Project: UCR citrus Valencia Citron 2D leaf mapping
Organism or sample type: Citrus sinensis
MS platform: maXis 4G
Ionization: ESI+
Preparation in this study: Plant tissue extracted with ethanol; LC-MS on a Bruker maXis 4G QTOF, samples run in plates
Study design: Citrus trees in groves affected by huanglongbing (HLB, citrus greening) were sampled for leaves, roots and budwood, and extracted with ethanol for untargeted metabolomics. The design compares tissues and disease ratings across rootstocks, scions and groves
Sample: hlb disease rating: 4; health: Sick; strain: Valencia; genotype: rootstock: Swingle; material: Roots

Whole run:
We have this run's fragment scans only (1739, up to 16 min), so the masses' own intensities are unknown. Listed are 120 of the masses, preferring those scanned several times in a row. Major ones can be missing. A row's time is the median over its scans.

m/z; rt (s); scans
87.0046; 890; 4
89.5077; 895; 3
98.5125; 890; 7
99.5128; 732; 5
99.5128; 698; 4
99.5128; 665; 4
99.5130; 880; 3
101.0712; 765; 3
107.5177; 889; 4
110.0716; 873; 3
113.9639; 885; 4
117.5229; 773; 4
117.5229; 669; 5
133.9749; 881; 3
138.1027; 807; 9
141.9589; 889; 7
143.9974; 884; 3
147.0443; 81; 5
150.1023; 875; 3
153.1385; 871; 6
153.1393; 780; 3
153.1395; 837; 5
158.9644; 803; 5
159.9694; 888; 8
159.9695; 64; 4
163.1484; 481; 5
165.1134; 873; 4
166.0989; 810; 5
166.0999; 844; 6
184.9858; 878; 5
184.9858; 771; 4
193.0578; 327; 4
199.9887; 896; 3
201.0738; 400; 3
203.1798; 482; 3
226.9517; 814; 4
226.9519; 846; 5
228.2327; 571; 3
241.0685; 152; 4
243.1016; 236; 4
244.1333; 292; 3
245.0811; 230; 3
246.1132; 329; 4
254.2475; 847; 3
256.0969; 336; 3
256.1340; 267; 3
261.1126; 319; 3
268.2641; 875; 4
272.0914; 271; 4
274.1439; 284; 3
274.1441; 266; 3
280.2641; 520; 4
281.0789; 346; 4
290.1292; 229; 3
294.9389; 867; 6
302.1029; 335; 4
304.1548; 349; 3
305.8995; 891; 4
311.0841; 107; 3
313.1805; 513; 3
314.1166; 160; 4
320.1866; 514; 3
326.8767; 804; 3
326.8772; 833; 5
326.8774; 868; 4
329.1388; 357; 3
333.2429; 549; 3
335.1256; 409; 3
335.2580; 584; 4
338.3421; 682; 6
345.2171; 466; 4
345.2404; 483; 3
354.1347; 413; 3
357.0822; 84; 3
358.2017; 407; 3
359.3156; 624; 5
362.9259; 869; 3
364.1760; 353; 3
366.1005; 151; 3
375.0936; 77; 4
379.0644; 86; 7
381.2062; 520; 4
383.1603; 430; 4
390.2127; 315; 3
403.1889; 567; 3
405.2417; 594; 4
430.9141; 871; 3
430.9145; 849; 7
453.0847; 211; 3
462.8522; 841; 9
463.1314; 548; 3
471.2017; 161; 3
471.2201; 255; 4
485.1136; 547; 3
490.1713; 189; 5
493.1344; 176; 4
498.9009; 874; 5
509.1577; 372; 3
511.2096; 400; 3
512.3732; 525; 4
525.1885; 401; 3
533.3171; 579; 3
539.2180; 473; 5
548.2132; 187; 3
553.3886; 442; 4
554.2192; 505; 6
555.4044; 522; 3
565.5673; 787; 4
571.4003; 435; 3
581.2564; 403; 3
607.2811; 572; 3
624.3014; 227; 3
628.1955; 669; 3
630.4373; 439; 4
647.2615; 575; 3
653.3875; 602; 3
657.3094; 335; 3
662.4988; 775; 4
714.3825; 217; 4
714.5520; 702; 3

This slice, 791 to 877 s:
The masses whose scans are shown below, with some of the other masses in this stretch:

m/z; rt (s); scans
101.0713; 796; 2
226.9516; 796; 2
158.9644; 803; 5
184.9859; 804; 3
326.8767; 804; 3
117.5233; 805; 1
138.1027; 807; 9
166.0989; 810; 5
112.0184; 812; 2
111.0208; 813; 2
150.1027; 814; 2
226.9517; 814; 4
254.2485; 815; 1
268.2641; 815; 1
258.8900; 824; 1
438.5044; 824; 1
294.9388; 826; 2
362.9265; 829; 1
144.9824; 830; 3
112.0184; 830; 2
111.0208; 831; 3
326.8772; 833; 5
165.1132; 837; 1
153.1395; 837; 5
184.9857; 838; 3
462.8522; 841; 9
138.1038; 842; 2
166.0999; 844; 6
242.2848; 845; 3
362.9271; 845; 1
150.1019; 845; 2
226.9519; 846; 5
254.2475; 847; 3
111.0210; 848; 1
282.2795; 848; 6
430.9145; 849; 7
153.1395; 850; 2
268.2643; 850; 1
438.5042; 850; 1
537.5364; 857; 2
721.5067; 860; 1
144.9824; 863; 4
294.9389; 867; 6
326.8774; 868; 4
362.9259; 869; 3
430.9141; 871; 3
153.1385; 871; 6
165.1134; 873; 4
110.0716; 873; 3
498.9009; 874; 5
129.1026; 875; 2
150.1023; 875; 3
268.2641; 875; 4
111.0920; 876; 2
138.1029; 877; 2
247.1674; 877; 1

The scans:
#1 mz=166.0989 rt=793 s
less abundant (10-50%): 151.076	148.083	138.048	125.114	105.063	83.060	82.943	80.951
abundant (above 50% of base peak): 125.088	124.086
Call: By mass alone: 124.086 C6H10N3+, 83.060 C4H7N2+.

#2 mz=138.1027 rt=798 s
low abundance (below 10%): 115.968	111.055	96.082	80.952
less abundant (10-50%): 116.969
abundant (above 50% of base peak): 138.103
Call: Composition C7H12N3+; not identified further. A better scan would help confirm this.

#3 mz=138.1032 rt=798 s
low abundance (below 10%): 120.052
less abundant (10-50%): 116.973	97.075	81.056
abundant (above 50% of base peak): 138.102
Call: Ion formula probably C7H12N3+. A better scan would help confirm this.

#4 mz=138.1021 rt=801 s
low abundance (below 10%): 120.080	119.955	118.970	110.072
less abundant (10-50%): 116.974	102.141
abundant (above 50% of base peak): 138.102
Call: Ion formula probably C7H12N3+. A better scan would help confirm this.

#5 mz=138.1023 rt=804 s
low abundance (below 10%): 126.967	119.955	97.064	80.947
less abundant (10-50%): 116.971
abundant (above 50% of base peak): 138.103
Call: Composition C7H12N3+; not identified further. A better scan would help confirm this.

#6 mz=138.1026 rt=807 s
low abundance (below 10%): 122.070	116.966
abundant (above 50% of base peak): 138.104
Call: Ion formula probably C7H12N3+.

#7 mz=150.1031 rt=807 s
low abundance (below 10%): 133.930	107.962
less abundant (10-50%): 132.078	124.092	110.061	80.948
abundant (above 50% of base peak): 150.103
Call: Ion formula probably C8H12N3+. A better scan would help confirm this.

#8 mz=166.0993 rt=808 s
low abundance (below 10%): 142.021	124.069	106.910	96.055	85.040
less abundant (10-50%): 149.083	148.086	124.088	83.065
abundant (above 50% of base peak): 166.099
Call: Neutral losses: C2H2O to 124.088. By mass alone: 85.040 C3H5N2O+.

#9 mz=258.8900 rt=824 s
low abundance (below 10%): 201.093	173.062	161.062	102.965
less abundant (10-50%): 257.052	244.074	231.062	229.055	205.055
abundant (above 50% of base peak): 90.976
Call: Likely inorganic or metal-containing ion. A better scan would help confirm this. Confidence 0.73.

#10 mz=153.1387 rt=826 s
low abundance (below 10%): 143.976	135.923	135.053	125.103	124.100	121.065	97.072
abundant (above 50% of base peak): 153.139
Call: Composition C9H17N2+; not identified further.

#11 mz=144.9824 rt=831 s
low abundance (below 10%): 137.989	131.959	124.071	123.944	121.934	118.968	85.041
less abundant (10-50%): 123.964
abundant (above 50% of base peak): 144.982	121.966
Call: Likely inorganic or metal-containing ion. Confidence 0.80.

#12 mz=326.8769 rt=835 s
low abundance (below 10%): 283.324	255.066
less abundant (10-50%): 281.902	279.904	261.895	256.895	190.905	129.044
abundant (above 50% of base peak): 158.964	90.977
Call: Likely inorganic or metal-containing ion. Confidence 0.65.

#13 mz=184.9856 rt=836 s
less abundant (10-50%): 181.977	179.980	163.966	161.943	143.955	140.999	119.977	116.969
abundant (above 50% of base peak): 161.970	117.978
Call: Likely inorganic or metal-containing ion. Confidence 0.80.

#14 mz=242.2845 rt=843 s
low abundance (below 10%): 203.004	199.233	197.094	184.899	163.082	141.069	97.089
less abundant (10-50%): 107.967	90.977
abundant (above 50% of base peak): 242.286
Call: Ion formula probably C16H36N+.

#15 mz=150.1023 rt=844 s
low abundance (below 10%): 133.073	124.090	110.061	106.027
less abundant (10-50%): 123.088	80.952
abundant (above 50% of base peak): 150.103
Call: Composition C8H12N3+; not identified further. A better scan would help confirm this.

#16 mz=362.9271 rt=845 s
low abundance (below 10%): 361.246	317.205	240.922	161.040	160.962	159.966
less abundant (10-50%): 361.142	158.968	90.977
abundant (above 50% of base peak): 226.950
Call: Likely salt cluster ion. Confidence 0.80.

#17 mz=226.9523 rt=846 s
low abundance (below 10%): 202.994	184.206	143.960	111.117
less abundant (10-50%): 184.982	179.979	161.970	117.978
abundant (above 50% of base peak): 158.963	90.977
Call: Likely salt cluster ion. Confidence 0.80.

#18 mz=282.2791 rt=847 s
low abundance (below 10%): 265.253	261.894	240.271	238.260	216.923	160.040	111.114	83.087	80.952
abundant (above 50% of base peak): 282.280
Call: Ion formula probably C18H36NO+.

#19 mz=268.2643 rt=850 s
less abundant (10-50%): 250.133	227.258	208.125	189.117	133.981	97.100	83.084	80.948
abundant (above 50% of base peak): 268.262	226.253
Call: Composition C17H34NO+; not identified further. A better scan would help confirm this.

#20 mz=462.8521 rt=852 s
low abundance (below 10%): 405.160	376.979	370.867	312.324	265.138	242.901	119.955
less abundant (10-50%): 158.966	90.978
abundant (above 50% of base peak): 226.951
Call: Likely inorganic or metal-containing ion. Confidence 0.65.

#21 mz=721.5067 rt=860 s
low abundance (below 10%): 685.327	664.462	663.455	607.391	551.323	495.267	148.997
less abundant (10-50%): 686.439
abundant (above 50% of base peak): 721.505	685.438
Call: Ion formula probably C44H70N2O4P+. This ion alone may not settle the call. Some main peaks are unassigned, so the spectrum may be mixed.

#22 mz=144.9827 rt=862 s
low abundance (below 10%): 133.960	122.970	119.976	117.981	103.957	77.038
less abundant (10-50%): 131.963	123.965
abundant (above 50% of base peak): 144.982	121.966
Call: Likely inorganic or metal-containing ion. Confidence 0.80.

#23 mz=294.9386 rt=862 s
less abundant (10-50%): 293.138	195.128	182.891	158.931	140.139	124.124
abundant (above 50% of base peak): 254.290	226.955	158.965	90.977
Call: Likely salt cluster ion. Confidence 0.80.

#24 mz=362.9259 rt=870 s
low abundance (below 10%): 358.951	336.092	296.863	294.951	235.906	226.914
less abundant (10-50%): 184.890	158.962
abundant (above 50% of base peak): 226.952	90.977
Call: Likely salt cluster ion. Confidence 0.80.

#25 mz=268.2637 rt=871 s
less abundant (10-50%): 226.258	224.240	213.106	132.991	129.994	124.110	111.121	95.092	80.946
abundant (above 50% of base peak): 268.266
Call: Unknown.

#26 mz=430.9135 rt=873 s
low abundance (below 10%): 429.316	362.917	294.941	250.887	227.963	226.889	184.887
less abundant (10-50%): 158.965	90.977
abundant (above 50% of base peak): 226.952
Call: Likely salt cluster ion. Confidence 0.80.

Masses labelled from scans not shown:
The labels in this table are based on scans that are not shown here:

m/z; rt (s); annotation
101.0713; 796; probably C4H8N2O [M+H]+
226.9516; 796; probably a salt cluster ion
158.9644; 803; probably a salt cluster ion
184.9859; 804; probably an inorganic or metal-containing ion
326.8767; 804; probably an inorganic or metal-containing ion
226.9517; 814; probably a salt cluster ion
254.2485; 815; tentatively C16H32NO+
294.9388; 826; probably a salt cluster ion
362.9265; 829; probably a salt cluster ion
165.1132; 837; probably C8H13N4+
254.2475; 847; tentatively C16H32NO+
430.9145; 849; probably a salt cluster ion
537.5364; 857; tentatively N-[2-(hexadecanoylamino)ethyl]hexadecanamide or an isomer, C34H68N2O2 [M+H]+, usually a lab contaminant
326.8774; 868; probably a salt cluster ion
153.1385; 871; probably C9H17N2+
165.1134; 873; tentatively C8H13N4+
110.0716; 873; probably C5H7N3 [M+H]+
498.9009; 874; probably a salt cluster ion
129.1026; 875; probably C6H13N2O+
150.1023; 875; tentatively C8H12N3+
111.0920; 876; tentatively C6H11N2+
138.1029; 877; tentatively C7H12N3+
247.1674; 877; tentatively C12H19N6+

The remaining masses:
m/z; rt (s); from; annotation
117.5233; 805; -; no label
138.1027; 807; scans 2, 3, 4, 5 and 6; probably C7H12N3+
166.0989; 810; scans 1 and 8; no label
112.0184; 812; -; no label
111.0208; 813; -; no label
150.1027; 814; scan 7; tentatively C8H12N3+
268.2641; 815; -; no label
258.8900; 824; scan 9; probably an inorganic or metal-containing ion
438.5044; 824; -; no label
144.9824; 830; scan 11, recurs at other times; probably an inorganic or metal-containing ion (perhaps background, or a peak's tail)
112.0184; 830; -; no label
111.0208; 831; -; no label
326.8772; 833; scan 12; probably an inorganic or metal-containing ion
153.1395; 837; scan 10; probably C9H17N2+
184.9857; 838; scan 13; probably an inorganic or metal-containing ion
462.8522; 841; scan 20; probably an inorganic or metal-containing ion
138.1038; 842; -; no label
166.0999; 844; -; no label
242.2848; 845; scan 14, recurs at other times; tentatively C16H36N+ (perhaps background, or a peak's tail)
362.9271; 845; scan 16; probably a salt cluster ion
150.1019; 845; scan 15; probably C8H12N3+
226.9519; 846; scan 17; probably a salt cluster ion
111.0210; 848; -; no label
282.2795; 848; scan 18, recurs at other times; tentatively C18H36NO+ (perhaps background, or a peak's tail)
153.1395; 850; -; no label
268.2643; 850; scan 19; probably C17H34NO+
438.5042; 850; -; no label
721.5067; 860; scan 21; tentatively C44H70N2O4P+ (the spectrum may be mixed)
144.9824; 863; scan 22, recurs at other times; probably an inorganic or metal-containing ion (perhaps background, or a peak's tail)
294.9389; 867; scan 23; probably a salt cluster ion
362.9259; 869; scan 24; probably a salt cluster ion
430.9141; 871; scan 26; probably a salt cluster ion
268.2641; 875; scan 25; no label